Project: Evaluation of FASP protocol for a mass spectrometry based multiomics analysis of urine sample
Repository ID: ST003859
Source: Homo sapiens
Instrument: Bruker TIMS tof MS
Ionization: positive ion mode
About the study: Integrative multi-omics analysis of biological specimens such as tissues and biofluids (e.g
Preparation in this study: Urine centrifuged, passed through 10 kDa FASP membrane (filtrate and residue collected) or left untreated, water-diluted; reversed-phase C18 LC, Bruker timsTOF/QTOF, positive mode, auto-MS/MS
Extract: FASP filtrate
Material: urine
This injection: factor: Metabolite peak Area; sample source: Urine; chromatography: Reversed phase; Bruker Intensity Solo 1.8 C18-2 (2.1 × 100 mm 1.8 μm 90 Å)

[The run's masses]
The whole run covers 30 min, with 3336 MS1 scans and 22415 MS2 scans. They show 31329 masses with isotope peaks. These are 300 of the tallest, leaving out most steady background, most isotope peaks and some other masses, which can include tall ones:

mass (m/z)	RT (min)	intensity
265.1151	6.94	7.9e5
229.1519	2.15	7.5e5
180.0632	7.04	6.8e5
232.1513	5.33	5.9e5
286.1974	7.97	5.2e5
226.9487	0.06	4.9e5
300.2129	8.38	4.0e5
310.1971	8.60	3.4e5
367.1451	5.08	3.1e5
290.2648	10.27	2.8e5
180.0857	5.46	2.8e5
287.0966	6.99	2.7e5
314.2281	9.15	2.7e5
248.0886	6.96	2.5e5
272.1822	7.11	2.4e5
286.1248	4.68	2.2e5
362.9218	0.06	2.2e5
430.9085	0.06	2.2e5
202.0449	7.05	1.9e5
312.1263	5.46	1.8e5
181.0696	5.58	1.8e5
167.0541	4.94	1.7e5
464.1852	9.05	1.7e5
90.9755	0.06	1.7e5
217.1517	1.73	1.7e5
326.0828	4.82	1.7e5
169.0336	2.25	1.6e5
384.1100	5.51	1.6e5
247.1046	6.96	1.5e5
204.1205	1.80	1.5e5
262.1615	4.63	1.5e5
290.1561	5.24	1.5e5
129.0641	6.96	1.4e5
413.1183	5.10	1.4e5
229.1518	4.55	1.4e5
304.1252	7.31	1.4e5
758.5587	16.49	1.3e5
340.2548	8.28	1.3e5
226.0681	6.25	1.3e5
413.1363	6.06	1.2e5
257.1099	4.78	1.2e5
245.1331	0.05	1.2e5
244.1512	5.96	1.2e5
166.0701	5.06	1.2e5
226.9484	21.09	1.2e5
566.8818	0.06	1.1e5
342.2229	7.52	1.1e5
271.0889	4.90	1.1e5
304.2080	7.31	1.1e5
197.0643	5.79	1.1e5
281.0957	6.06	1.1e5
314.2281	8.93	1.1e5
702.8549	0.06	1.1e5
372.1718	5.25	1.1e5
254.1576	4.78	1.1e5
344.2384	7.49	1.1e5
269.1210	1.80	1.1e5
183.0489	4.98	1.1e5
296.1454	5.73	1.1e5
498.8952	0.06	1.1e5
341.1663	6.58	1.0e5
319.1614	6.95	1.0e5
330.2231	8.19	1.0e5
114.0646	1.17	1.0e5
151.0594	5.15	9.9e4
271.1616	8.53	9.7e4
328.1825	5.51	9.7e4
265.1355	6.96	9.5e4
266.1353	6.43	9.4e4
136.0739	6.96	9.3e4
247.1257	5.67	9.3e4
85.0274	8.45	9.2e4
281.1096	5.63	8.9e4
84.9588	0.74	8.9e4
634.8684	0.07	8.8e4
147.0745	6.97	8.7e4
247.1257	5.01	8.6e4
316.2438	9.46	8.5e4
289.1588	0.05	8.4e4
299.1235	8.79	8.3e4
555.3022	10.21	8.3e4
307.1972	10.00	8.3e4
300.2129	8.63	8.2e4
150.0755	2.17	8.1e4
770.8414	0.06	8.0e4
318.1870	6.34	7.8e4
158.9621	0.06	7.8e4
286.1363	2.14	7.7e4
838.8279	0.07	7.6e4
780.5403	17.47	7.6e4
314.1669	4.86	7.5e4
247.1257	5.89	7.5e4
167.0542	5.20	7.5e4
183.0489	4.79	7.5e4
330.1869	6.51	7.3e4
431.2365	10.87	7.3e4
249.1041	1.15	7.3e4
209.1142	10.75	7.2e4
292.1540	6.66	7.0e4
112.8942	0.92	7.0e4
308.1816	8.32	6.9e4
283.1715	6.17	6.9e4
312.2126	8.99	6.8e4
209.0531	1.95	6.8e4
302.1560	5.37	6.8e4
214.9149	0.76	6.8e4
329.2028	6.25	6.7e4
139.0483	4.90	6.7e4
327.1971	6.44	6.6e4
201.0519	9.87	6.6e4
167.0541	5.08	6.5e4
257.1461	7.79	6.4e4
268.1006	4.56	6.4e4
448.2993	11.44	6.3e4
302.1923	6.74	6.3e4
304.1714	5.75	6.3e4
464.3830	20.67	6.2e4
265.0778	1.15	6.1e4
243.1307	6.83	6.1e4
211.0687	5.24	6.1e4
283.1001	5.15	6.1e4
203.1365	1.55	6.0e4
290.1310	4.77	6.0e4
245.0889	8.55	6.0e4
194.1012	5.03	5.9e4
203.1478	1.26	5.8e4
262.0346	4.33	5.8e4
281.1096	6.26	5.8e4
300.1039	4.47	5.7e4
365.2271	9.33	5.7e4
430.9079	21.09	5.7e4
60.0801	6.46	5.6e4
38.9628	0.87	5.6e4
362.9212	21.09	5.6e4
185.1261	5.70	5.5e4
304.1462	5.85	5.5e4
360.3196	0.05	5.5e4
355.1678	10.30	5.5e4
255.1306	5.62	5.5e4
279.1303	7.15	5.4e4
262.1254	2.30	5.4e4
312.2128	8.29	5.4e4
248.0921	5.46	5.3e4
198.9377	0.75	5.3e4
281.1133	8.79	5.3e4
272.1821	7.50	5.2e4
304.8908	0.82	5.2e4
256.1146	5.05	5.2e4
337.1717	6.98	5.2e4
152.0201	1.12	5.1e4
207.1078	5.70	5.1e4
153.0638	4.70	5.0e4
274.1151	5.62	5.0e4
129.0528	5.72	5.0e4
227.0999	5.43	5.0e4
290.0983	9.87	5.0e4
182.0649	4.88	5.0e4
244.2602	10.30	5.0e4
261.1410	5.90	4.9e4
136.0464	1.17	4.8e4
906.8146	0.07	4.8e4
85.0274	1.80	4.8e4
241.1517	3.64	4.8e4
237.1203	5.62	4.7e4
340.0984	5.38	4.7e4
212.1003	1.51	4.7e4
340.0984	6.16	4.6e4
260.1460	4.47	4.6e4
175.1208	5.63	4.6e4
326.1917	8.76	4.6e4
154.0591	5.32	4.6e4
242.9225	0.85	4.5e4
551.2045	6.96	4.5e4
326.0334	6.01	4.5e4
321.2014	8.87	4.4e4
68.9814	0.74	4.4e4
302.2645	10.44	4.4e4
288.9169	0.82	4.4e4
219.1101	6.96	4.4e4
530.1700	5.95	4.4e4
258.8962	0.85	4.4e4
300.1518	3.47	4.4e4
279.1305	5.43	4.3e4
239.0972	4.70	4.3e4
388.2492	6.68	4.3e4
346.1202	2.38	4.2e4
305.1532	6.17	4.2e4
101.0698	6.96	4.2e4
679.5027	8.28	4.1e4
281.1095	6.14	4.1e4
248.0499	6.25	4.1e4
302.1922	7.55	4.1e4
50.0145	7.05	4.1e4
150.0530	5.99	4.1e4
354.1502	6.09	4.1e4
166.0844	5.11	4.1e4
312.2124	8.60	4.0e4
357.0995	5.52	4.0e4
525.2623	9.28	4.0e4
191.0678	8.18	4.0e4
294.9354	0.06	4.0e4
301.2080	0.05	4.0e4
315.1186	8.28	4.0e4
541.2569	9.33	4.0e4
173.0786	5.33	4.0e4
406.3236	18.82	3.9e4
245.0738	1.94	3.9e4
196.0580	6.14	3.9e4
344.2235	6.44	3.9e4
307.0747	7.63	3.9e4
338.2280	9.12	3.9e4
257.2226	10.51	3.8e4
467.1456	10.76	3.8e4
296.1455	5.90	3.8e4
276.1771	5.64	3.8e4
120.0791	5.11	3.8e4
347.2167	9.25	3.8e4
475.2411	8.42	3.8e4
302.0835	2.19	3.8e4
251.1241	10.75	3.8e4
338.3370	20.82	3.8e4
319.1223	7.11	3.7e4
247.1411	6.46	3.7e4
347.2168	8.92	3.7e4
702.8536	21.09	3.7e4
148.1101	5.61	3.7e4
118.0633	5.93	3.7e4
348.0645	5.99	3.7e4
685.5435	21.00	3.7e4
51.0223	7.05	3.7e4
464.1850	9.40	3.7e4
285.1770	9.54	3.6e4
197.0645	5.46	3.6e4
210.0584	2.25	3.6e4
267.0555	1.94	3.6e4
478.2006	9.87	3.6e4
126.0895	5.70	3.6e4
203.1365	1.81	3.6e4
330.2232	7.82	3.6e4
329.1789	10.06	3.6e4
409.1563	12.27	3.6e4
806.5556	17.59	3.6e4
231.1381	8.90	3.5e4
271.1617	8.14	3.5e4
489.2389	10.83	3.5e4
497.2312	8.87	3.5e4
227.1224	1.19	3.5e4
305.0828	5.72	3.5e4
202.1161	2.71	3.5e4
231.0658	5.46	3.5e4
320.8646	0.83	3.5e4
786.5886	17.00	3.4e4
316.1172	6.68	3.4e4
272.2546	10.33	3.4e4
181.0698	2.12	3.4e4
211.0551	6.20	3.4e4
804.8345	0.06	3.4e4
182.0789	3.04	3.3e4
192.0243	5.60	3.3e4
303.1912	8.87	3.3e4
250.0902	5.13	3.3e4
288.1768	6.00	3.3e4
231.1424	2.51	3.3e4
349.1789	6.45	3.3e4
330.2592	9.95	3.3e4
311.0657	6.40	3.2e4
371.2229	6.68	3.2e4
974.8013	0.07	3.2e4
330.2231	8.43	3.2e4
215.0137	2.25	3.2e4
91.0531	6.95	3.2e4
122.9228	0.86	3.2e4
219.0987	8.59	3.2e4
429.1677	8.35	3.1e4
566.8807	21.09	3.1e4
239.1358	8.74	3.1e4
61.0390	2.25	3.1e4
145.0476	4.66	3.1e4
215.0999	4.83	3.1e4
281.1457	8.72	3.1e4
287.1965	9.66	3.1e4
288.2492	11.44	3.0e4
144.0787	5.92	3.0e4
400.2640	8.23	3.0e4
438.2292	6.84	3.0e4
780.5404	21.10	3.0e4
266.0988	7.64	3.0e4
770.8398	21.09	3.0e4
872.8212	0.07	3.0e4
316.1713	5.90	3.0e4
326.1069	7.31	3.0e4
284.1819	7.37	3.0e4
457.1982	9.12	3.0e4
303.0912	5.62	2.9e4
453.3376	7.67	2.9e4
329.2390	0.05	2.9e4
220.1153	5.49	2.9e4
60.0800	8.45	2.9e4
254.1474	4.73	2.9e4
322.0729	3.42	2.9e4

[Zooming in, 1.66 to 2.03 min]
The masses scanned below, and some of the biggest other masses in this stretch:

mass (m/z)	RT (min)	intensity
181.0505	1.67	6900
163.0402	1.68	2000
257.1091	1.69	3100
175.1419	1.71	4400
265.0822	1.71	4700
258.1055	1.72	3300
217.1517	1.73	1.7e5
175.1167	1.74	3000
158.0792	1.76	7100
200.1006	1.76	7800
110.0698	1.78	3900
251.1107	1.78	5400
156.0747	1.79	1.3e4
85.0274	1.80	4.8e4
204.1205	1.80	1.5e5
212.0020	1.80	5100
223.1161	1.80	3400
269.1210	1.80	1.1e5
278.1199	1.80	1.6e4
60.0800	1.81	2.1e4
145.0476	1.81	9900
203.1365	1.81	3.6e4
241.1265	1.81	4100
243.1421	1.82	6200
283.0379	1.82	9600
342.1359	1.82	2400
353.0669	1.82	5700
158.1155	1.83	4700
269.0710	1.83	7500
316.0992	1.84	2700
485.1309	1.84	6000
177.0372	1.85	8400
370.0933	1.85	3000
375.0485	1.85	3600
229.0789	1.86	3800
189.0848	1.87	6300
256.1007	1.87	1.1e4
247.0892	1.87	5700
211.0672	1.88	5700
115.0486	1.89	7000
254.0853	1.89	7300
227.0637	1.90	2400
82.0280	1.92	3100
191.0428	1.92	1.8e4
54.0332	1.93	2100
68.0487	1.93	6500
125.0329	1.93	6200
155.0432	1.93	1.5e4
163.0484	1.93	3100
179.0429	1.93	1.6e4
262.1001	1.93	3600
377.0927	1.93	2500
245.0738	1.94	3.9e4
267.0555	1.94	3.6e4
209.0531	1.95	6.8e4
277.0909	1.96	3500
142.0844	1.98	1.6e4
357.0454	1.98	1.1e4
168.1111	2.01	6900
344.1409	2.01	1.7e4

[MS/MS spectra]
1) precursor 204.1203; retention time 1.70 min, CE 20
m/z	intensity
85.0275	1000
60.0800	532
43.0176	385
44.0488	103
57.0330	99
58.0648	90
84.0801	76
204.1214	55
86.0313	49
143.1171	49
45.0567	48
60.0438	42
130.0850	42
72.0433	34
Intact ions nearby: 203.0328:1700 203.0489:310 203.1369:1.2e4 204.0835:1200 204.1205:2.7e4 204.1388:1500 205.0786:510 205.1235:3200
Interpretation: The ion is C9H18NO4+. Likely class: Fatty Acyls.
Peak assignments: 204.1214 C9H18NO4+ precursor; 130.0850 C6H12NO2+ (loss of C3H6O2); 85.0275 C4H5O2+; 84.0801 C5H10N+; 60.0800 C3H10N+; 60.0438 C2H6NO+; 58.0648 C3H8N+; 57.0330 C3H5O+; 44.0488 C2H6N+; 43.0176 C2H3O+

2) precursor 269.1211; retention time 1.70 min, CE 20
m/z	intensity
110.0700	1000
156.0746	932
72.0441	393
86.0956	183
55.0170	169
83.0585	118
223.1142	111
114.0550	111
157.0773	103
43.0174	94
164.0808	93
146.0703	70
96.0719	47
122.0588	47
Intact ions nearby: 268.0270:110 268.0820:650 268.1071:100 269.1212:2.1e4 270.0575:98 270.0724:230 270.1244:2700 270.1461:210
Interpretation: Tentatively N-Acetyl-L-carnosine, CC(=O)NCCC(=O)NC(Cc1cnc[nH]1)C(=O)O (C11H16N4O4, [M+H]+). Likely class: Peptidomimetics.
Peak assignments: 164.0808 C8H10N3O+; 156.0746 C6H10N3O2+; 146.0703 C8H8N3+; 122.0588 C7H8NO+; 114.0550 C5H8NO2+; 110.0700 C5H8N3+; 86.0956 C5H12N+; 83.0585 C4H7N2+; 72.0441 C3H6NO+; 55.0170 C3H3O+; 43.0174 C2H3O+
Ranked candidates for C11H16N4O4 [M+H]+: N-Acetyl-L-carnosine, CC(=O)NCCC(=O)NC(Cc1cnc[nH]1)C(=O)O, p=0.60; none of these, p=0.40

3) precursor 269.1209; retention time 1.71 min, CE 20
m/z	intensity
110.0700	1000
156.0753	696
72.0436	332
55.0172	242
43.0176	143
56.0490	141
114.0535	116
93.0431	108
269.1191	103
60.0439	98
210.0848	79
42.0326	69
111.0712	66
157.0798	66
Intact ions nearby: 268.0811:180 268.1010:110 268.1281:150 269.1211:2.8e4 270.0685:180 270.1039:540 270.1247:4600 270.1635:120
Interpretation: Tentatively N-Acetyl-L-carnosine, CC(=O)NCCC(=O)NC(Cc1cnc[nH]1)C(=O)O (C11H16N4O4, [M+H]+). Likely class: Peptidomimetics.
Peak assignments: 210.0848 C9H12N3O3+ (loss of C2H5NO); 156.0753 C6H10N3O2+; 114.0535 C5H8NO2+; 110.0700 C5H8N3+; 93.0431 C5H5N2+; 72.0436 C3H6NO+; 60.0439 C2H6NO+; 56.0490 C3H6N+; 55.0172 C3H3O+; 43.0176 C2H3O+; 42.0326 C2H4N+
Ranked candidates for C11H16N4O4 [M+H]+: N-Acetyl-L-carnosine, CC(=O)NCCC(=O)NC(Cc1cnc[nH]1)C(=O)O, p=0.60; none of these, p=0.40

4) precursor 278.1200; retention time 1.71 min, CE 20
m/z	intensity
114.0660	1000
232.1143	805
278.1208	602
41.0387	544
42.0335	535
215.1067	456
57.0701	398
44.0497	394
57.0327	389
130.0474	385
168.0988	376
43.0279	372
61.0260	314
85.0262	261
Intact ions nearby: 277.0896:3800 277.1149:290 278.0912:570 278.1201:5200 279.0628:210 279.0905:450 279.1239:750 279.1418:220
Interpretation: Ion C11H20NO7+, likely [M+H]+ of C11H19NO7; structure open. Likely class: Carboxylic acids and derivatives. This scan alone may not settle the call.
Peak assignments: 278.1208 C11H20NO7+ precursor; 232.1143 C10H18NO5+ (loss of CH2O2); 130.0474 C5H8NO3+; 85.0262 C4H5O2+; 57.0701 C4H9+; 57.0327 C3H5O+; 44.0497 C2H6N+; 42.0335 C2H4N+; 41.0387 C3H5+

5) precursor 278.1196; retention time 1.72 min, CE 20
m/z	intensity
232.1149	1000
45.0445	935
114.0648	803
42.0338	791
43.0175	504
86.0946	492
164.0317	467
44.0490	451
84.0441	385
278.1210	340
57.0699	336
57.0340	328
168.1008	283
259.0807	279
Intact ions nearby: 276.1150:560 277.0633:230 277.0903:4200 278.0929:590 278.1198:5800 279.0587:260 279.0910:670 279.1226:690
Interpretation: Ion C11H20NO7+, likely [M+H]+ of C11H19NO7; structure open. Likely class: Carboxylic acids and derivatives. This scan alone may not settle the call.
Peak assignments: 278.1210 C11H20NO7+ precursor; 232.1149 C10H18NO5+ (loss of CH2O2); 168.1008 C9H14NO2+; 164.0317 C8H6NO3+; 86.0946 C5H12N+; 84.0441 C4H6NO+; 57.0699 C4H9+; 57.0340 C3H5O+; 44.0490 C2H6N+; 43.0175 C2H3O+; 42.0338 C2H4N+

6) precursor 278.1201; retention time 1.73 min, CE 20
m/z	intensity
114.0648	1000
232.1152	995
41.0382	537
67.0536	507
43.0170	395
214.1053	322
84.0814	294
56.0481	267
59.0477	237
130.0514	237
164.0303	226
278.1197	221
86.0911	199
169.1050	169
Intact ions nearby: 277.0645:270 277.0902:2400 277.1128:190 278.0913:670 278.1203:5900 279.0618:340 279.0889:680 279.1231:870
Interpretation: Ion C11H20NO7+, likely [M+H]+ of C11H19NO7; structure open. Likely class: Carboxylic acids and derivatives. This scan alone may not settle the call.
Peak assignments: 278.1197 C11H20NO7+ precursor; 232.1152 C10H18NO5+ (loss of CH2O2); 214.1053 C10H16NO4+ (loss of CH2O2 + H2O); 84.0814 C5H10N+; 67.0536 C5H7+; 59.0477 C3H7O+; 56.0481 C3H6N+; 43.0170 C2H3O+; 41.0382 C3H5+

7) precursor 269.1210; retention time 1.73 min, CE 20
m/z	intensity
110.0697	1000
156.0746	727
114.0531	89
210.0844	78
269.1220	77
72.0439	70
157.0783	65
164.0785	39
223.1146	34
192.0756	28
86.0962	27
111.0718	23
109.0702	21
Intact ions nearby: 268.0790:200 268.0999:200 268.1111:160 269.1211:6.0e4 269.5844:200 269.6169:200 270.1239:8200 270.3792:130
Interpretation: [M+H]+ of C11H16N4O4, probably N-Acetyl-L-carnosine, CC(=O)NCCC(=O)NC(Cc1cnc[nH]1)C(=O)O.
Peak assignments: 269.1220 C11H17N4O4+ precursor; 210.0844 C9H12N3O3+ (piece *CCC(=O)NC(Cc1cnc[nH]1)C(=O)O); 156.0746 C6H10N3O2+ (piece *NC(Cc1cnc[nH]1)C(=O)O); 110.0697 C5H8N3+ histidine immonium; 72.0439 C3H6NO+
Ranked candidates for C11H16N4O4 [M+H]+: N-Acetyl-L-carnosine, CC(=O)NCCC(=O)NC(Cc1cnc[nH]1)C(=O)O, p=0.90; none of these, p=0.10

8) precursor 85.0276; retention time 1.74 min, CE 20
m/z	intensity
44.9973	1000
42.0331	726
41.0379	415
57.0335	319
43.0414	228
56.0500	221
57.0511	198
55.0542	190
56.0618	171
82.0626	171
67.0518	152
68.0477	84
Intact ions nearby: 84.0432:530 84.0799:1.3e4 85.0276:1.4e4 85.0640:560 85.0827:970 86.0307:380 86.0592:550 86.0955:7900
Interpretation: Elutes with scan 1, whose fragments include this mass, so it may be a piece broken off in the ion source. Going by this scan only: Tentative composition C4H5O2+. Possibly formed in the source. Much of the strong signal is not assigned to this ion.

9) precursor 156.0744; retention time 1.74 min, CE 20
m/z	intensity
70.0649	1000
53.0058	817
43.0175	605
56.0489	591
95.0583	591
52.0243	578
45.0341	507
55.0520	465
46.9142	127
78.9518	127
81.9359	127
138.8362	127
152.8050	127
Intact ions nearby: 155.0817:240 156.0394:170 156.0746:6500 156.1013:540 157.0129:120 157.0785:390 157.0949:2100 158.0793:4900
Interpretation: Appears at about the same time as scan 7, whose fragments include this mass, so it may be a piece broken off in the ion source. Going by this scan only: Ion C6H10N3O2+, likely [M+H]+ of C6H9N3O2; structure open. This scan alone may not settle the call.
Peak assignments: 95.0583 C5H7N2+ (loss of CH3NO2); 70.0649 C4H8N+ (loss of C2H2N2O2); 56.0489 C3H6N+; 45.0341 C2H5O+; 43.0175 C2H3O+
Ranked candidates for C6H9N3O2 [M+H]+: histidine, NC(Cc1c[nH]cn1)C(=O)O, p=0.44; medazomide, CN1N=C(C(N)=O)CCC1=O, p=0.04; 4-azido-6,8-dioxabicyclo[3.2.1]octane, [N-]=[N+]=NC1CCC2COC1O2, p=0.03; none of these, p=0.49

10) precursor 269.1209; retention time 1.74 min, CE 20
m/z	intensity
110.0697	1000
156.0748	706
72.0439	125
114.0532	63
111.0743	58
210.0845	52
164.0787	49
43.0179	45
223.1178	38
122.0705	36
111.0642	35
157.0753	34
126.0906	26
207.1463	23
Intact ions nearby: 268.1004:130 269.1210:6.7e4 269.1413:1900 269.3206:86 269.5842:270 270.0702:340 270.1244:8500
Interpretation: [M+H]+ of C11H16N4O4, probably N-Acetyl-L-carnosine, CC(=O)NCCC(=O)NC(Cc1cnc[nH]1)C(=O)O.
Peak assignments: 210.0845 C9H12N3O3+ (piece *CCC(=O)NC(Cc1cnc[nH]1)C(=O)O); 156.0748 C6H10N3O2+ (piece *NC(Cc1cnc[nH]1)C(=O)O); 114.0532 C5H8NO2+ (piece *C(=O)CCNC(C)=O); 110.0697 C5H8N3+ histidine immonium; 72.0439 C3H6NO+; 43.0179 C2H3O+
Ranked candidates for C11H16N4O4 [M+H]+: N-Acetyl-L-carnosine, CC(=O)NCCC(=O)NC(Cc1cnc[nH]1)C(=O)O, p=0.89; none of these, p=0.11

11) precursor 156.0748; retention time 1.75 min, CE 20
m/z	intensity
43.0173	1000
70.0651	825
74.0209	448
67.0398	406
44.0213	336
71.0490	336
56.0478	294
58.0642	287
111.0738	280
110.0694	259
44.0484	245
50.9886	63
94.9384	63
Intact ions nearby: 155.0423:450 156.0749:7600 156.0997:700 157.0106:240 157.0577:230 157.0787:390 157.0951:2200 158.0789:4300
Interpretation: Elutes with scan 7, whose fragments include this mass, so it may be a piece broken off in the ion source. Without that clue: Tentative composition C6H10N3O2+. This scan alone may not settle the call.
Peak assignments: 110.0694 C5H8N3+ (loss of CH2O2); 71.0490 C4H7O+ (loss of C2H3N3O); 70.0651 C4H8N+ (loss of C2H2N2O2); 58.0642 C3H8N+ (loss of C3H2N2O2); 56.0478 C3H6N+; 44.0484 C2H6N+; 43.0173 C2H3O+

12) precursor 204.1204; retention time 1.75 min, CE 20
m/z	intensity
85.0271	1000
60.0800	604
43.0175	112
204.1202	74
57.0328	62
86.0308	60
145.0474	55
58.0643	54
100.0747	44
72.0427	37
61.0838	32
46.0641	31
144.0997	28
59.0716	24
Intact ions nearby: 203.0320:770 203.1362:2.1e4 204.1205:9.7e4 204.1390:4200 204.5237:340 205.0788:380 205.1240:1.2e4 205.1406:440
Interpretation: [M]+ of C9H18NO4; a weak lead is Acetylcarnitine, CC(=O)OC(CC(=O)O)C[N+](C)(C)C or something close to it. Likely class: Fatty Acyls.
Peak assignments: 204.1202 C9H18NO4+ precursor; 145.0474 C6H9O4+ (loss of C3H9N); 100.0747 C5H10NO+; 85.0271 C4H5O2+; 60.0800 C3H10N+; 58.0643 C3H8N+; 57.0328 C3H5O+; 43.0175 C2H3O+

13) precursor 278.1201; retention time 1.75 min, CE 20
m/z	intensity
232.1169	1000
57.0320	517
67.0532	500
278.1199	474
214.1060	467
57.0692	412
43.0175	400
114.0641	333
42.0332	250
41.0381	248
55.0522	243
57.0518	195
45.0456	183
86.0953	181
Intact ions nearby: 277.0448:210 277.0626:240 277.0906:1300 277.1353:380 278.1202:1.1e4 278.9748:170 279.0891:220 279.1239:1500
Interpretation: Ion C11H20NO7+, likely [M+H]+ of C11H19NO7; structure open. Likely class: Carboxylic acids and derivatives. This scan alone may not settle the call.
Peak assignments: 278.1199 C11H20NO7+ precursor; 232.1169 C10H18NO5+ (loss of CH2O2); 214.1060 C10H16NO4+ (loss of CH2O2 + H2O); 86.0953 C5H12N+; 67.0532 C5H7+; 57.0692 C4H9+; 57.0320 C3H5O+; 55.0522 C4H7+; 43.0175 C2H3O+; 42.0332 C2H4N+; 41.0381 C3H5+

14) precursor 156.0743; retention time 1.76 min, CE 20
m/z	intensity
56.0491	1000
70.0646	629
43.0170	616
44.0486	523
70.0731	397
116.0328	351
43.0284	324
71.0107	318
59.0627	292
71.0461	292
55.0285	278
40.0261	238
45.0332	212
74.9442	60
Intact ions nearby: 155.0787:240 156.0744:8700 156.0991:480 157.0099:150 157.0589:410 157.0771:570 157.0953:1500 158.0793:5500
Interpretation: Comes out with scan 7, which has this ion among its fragments, so it may be a piece formed before the scan. Going by this scan only: The ion is C6H10N3O2+. This scan alone may not settle the call.
Peak assignments: 70.0646 C4H8N+ (loss of C2H2N2O2); 56.0491 C3H6N+; 55.0285 C2H3N2+; 45.0332 C2H5O+; 44.0486 C2H6N+; 43.0170 C2H3O+
Ranked candidates for C6H9N3O2 [M+H]+: medazomide, CN1N=C(C(N)=O)CCC1=O, p=0.35; none of these, p=0.65

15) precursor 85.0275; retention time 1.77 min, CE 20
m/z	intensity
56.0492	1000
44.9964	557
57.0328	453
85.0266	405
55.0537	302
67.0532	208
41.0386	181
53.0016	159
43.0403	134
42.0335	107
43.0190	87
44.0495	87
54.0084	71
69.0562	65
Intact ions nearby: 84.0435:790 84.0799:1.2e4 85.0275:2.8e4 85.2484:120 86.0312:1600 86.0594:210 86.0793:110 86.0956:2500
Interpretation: Appears at about the same time as scan 12, which has this ion among its fragments, so it may be a piece broken off in the ion source. From this scan alone: Tentative composition C4H5O2+. Possibly formed in the source.

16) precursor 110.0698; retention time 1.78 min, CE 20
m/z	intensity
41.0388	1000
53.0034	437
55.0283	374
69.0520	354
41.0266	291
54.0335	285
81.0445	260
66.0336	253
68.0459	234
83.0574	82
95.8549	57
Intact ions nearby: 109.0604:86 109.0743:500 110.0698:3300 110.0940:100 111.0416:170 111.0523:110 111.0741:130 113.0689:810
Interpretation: Comes out with scan 7, whose fragments include this mass, so it may be a piece broken off in the ion source. Without that clue: Ion C5H8N3+, likely [M+H]+ of C5H7N3; structure open. This scan alone may not settle the call.
Peak assignments: 81.0445 C4H5N2+ (loss of CH3N); 66.0336 C4H4N+ (loss of CH4N2); 55.0283 C2H3N2+ (loss of C3H5N); 54.0335 C3H4N+ (loss of C2H4N2); 41.0388 C3H5+ (loss of C2H3N3)

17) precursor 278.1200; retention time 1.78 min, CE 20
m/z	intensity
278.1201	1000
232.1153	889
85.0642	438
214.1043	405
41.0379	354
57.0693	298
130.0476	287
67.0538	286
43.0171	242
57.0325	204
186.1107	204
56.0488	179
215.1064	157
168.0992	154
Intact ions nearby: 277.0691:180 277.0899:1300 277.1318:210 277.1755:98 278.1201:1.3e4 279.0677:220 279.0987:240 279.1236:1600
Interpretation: Ion C11H20NO7+, likely [M+H]+ of C11H19NO7; structure open. Likely class: Carboxylic acids and derivatives.
Peak assignments: 278.1201 C11H20NO7+ precursor; 232.1153 C10H18NO5+ (loss of CH2O2); 214.1043 C10H16NO4+ (loss of CH2O2 + H2O); 186.1107 C9H16NO3+ (loss of C2H4O4); 168.0992 C9H14NO2+; 130.0476 C5H8NO3+; 85.0642 C5H9O+; 67.0538 C5H7+; 57.0693 C4H9+; 57.0325 C3H5O+; 56.0488 C3H6N+; 43.0171 C2H3O+; 41.0379 C3H5+

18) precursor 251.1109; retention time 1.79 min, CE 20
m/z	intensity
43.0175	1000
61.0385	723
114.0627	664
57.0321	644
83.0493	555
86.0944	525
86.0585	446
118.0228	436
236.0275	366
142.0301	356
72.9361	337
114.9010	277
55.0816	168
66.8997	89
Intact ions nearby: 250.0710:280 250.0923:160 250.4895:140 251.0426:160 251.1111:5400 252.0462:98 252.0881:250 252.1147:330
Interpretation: Low-mass fragments fit 86.0944 C5H12N+, 86.0585 C4H8NO+, 57.0321 C3H5O+, 43.0175 C2H3O+. Possible markers: 86.0944 (leucine or isoleucine immonium).

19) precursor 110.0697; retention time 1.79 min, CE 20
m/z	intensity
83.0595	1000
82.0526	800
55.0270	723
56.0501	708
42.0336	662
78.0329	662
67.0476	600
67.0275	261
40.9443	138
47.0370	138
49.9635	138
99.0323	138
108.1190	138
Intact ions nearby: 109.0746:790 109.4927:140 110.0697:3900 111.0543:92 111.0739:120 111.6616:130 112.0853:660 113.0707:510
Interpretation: Elutes with scan 7, whose fragments include this mass, so it may be a piece formed before the scan. From this scan alone: The ion is C5H8N3+. This scan alone may not settle the call.
Peak assignments: 83.0595 C4H7N2+ (loss of HCN); 67.0275 C3H3N2+ (loss of C2H5N); 56.0501 C3H6N+ (loss of C2H2N2); 55.0270 C2H3N2+ (loss of C3H5N); 42.0336 C2H4N+ (loss of C3H4N2)

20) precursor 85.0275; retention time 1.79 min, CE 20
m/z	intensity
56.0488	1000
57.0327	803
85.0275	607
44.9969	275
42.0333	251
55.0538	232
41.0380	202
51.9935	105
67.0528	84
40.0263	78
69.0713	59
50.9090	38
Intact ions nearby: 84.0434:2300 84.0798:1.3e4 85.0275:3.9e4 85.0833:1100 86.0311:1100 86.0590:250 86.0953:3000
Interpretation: Appears at about the same time as scan 12, which has this ion among its fragments, so it may be a piece broken off in the ion source. From this scan alone: Tentative composition C4H5O2+. Possibly formed in the source.

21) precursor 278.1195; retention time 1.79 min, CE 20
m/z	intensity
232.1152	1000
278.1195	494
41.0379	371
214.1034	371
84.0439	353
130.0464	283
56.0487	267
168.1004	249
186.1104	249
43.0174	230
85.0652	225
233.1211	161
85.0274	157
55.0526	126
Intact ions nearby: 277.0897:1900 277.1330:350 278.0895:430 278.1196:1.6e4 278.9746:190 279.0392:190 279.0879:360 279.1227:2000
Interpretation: Ion C11H20NO7+, likely [M+H]+ of C11H19NO7; structure open. Likely class: Carboxylic acids and derivatives. This scan alone may not settle the call.
Peak assignments: 278.1195 C11H20NO7+ precursor; 232.1152 C10H18NO5+ (loss of CH2O2); 186.1104 C9H16NO3+ (loss of C2H4O4); 168.1004 C9H14NO2+; 85.0652 C5H9O+; 85.0274 C4H5O2+; 84.0439 C4H6NO+; 56.0487 C3H6N+; 55.0526 C4H7+; 43.0174 C2H3O+; 41.0379 C3H5+

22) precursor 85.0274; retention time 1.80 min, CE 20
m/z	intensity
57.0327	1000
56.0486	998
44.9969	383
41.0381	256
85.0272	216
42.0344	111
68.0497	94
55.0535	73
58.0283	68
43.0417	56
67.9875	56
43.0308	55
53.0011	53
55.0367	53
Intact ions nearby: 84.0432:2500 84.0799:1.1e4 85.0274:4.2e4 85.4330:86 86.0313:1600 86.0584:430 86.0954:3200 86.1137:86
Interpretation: Elutes with scan 12, which has this ion among its fragments, so it may be a piece formed before the scan. Without that clue: Tentative composition C4H5O2+. Possibly formed in the source.
Peak assignments: 85.0272 C4H5O2+ precursor; 57.0327 C3H5O+ (loss of CO); 53.0011 C3HO+ (loss of CH4O); 44.9969 CHO2+ (loss of C3H4); 41.0381 C3H5+ (loss of CO2)

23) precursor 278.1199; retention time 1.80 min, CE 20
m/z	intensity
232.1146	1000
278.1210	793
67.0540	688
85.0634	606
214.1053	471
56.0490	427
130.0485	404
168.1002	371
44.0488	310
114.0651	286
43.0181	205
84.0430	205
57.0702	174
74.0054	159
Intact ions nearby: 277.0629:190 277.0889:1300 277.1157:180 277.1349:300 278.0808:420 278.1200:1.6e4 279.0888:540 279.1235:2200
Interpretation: Ion C11H20NO7+, likely [M+H]+ of C11H19NO7; structure open. Likely class: Carboxylic acids and derivatives. This scan alone may not settle the call.
Peak assignments: 278.1210 C11H20NO7+ precursor; 232.1146 C10H18NO5+ (loss of CH2O2); 214.1053 C10H16NO4+ (loss of CH2O2 + H2O); 168.1002 C9H14NO2+; 130.0485 C5H8NO3+; 85.0634 C5H9O+; 84.0430 C4H6NO+; 67.0540 C5H7+; 57.0702 C4H9+; 56.0490 C3H6N+; 44.0488 C2H6N+; 43.0181 C2H3O+

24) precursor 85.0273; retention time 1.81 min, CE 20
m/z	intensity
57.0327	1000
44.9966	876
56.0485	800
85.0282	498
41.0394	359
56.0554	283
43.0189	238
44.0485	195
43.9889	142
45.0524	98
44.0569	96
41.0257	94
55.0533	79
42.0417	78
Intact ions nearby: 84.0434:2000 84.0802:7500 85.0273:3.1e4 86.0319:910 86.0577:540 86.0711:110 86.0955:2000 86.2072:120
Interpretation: Elutes with scan 12, which has this ion among its fragments, so it may be a piece broken off in the ion source. Going by this scan only: Tentative composition C4H5O2+. Possibly formed in the source.
Peak assignments: 85.0282 C4H5O2+ precursor; 57.0327 C3H5O+ (loss of CO); 44.9966 CHO2+ (loss of C3H4); 43.0189 C2H3O+ (loss of C2H2O); 41.0394 C3H5+ (loss of CO2)

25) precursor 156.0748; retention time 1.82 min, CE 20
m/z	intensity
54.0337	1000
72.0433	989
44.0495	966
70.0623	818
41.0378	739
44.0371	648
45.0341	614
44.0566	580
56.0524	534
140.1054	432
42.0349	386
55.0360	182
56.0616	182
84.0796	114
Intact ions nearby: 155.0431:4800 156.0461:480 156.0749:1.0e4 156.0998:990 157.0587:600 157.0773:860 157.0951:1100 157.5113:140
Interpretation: Comes out with scan 7, whose fragments include this mass, so it may be a piece formed before the scan. From this scan alone: Tentatively medazomide, CN1N=C(C(N)=O)CCC1=O (C6H9N3O2, [M+H]+). This scan alone may not settle the call.
Peak assignments: 84.0796 C5H10N+ (loss of CN2O2); 72.0433 C3H6NO+ (loss of C3H4N2O); 54.0337 C3H4N+; 45.0341 C2H5O+; 44.0495 C2H6N+; 42.0349 C2H4N+; 41.0378 C3H5+
Ranked candidates for C6H9N3O2 [M+H]+: medazomide, CN1N=C(C(N)=O)CCC1=O, p=0.68; none of these, p=0.32

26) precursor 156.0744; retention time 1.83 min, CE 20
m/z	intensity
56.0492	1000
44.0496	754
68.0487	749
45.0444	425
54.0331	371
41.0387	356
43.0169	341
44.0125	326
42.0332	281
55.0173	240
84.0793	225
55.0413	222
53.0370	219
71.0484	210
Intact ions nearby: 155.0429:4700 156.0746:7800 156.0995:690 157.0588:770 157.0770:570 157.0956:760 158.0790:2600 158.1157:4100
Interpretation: Comes out with scan 7, which has this ion among its fragments, so it may be a piece formed before the scan. From this scan alone: Tentative composition C6H10N3O2+.
Peak assignments: 84.0793 C5H10N+ (loss of CN2O2); 71.0484 C4H7O+ (loss of C2H3N3O); 68.0487 C4H6N+ (loss of C2H4N2O2); 56.0492 C3H6N+; 55.0173 C3H3O+; 54.0331 C3H4N+; 53.0370 C4H5+; 44.0496 C2H6N+; 44.0125 CH2NO+; 43.0169 C2H3O+; 42.0332 C2H4N+; 41.0387 C3H5+

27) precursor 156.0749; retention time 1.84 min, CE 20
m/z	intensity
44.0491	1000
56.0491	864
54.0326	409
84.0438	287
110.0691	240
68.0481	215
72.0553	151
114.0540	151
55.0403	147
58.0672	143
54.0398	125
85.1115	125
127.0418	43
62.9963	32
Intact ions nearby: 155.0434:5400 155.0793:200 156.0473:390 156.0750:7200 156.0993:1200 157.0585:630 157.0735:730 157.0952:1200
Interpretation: Appears at about the same time as scan 7, whose fragments include this mass, so it may be a piece broken off in the ion source. Going by this scan only: Tentative composition C6H10N3O2+.
Peak assignments: 114.0540 C5H8NO2+ (loss of CH2N2); 110.0691 C5H8N3+ (loss of CH2O2); 84.0438 C4H6NO+ (loss of C2H4N2O); 68.0481 C4H6N+ (loss of C2H4N2O2); 56.0491 C3H6N+; 54.0326 C3H4N+; 44.0491 C2H6N+
Ranked candidates for C6H9N3O2 [M+H]+: medazomide, CN1N=C(C(N)=O)CCC1=O, p=0.21; none of these, p=0.79

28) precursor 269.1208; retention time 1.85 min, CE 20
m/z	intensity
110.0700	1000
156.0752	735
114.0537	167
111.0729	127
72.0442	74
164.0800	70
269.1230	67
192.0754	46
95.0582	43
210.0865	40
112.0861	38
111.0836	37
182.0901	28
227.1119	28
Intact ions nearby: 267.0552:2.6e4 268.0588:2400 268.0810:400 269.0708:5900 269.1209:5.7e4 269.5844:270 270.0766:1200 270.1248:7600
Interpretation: [M+H]+ of C11H16N4O4, probably N-Acetyl-L-carnosine, CC(=O)NCCC(=O)NC(Cc1cnc[nH]1)C(=O)O.
Peak assignments: 269.1230 C11H17N4O4+ precursor; 192.0754 C9H10N3O2+ (loss of C2H7NO2); 164.0800 C8H10N3O+; 156.0752 C6H10N3O2+ (piece *NC(Cc1cnc[nH]1)C(=O)O); 114.0537 C5H8NO2+ (piece *C(=O)CCNC(C)=O); 110.0700 C5H8N3+ histidine immonium; 95.0582 C5H7N2+; 72.0442 C3H6NO+
Ranked candidates for C11H16N4O4 [M+H]+: N-Acetyl-L-carnosine, CC(=O)NCCC(=O)NC(Cc1cnc[nH]1)C(=O)O, p=0.89; none of these, p=0.11

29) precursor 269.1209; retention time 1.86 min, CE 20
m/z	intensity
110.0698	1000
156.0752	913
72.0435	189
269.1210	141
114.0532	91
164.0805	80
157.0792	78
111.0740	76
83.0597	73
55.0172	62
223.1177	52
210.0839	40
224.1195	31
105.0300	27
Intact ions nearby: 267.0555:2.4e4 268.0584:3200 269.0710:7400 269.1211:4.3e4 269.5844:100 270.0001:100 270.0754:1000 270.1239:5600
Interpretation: C11H16N4O4, seen as [M+H]+; assigned to N-Acetyl-L-carnosine, CC(=O)NCCC(=O)NC(Cc1cnc[nH]1)C(=O)O.
Peak assignments: 269.1210 C11H17N4O4+ precursor; 223.1177 C10H15N4O2+ (loss of CH2O2); 210.0839 C9H12N3O3+ (piece *CCC(=O)NC(Cc1cnc[nH]1)C(=O)O); 164.0805 C8H10N3O+; 156.0752 C6H10N3O2+ (piece *NC(Cc1cnc[nH]1)C(=O)O); 114.0532 C5H8NO2+ (piece *C(=O)CCNC(C)=O); 110.0698 C5H8N3+ histidine immonium; 83.0597 C4H7N2+ (piece *Cc1cnc[nH]1); 72.0435 C3H6NO+; 55.0172 C3H3O+
Ranked candidates for C11H16N4O4 [M+H]+: N-Acetyl-L-carnosine, CC(=O)NCCC(=O)NC(Cc1cnc[nH]1)C(=O)O, p=0.90; none of these, p=0.10

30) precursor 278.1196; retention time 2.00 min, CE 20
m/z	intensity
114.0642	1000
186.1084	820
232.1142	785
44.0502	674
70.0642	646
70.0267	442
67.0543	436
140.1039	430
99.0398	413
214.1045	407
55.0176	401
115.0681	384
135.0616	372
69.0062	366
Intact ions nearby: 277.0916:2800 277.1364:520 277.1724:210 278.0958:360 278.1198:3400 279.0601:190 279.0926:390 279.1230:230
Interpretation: Tentative composition C11H20NO7+. This scan alone may not settle the call.

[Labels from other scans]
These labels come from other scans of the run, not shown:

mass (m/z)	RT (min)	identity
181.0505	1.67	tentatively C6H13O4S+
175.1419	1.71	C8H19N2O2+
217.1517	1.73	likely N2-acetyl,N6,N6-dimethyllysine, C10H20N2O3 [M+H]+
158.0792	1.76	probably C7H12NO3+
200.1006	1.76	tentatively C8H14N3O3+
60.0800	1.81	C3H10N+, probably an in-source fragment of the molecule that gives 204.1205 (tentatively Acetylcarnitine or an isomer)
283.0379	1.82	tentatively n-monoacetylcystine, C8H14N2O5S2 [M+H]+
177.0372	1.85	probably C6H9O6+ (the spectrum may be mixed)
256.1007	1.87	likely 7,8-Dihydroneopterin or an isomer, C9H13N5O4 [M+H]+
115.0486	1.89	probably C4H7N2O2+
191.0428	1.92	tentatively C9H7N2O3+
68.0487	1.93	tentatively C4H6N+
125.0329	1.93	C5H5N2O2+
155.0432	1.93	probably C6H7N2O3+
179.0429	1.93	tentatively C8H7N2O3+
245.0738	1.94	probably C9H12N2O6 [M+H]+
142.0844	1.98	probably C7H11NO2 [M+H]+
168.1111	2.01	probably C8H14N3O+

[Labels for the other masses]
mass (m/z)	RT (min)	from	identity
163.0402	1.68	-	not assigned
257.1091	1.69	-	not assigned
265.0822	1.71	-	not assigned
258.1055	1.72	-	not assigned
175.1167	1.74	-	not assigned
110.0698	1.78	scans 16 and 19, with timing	C5H8N3+, probably an in-source fragment of the molecule that gives 269.1210 (likely N-Acetyl-L-carnosine)
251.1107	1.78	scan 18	not assigned
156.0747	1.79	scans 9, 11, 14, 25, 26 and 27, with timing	tentatively medazomide, C6H9N3O2 [M+H]+, though it may just be an in-source fragment of the molecule that gives 269.1210 (likely N-Acetyl-L-carnosine)
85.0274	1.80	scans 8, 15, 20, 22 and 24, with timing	C4H5O2+, probably an in-source fragment of the molecule that gives 204.1205 (tentatively Acetylcarnitine or an isomer)
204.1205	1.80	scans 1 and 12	tentatively Acetylcarnitine or an isomer, C9H18NO4 [M]+
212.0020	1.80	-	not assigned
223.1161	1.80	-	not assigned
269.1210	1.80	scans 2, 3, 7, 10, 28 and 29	likely N-Acetyl-L-carnosine, C11H16N4O4 [M+H]+
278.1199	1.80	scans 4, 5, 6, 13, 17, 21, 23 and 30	probably C11H19NO7 [M+H]+
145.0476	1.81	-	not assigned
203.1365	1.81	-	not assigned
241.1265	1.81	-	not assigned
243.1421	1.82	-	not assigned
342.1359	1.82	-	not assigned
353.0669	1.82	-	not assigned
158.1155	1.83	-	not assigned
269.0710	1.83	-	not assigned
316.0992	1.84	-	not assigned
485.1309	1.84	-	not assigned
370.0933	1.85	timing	probably [2M+NH4]+ of the molecule that gives 177.0372 (C6H8O6)
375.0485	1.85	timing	probably [2M+Na]+ of the molecule that gives 177.0372 (C6H8O6)
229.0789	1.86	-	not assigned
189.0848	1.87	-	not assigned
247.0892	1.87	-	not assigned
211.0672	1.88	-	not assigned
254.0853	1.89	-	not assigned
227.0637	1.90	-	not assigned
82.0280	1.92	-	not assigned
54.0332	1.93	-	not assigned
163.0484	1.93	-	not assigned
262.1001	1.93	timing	probably [M+NH4]+ of the molecule that gives 245.0738 (C9H12N2O6)
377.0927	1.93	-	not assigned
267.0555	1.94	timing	probably [M+Na]+ of the molecule that gives 245.0738 (C9H12N2O6)
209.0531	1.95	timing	probably [M+H-2H2O]+ of the molecule that gives 245.0738 (C9H12N2O6)
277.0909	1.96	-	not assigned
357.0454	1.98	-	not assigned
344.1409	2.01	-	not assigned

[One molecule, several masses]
- At 1.80 min, 2 masses probably come from one molecule, likely N-Acetyl-L-carnosine (C11H16N4O4): 269.1210 [M+H]+ and 110.0698 fragment.
- At 1.80 min, 3 masses probably come from one molecule, tentatively Acetylcarnitine or an isomer (C9H18NO4): 204.1205 [M]+, 60.0800 fragment and 85.0274 fragment.
- At 1.85 min, 3 masses probably come from one molecule, C6H8O6: 177.0372 [M+H]+, 375.0485 [2M+Na]+ and 370.0933 [2M+NH4]+.
- At 1.94 min, 4 masses probably come from one molecule, C9H12N2O6: 245.0738 [M+H]+, 267.0555 [M+Na]+, 262.1001 [M+NH4]+ and 209.0531 [M+H-2H2O]+.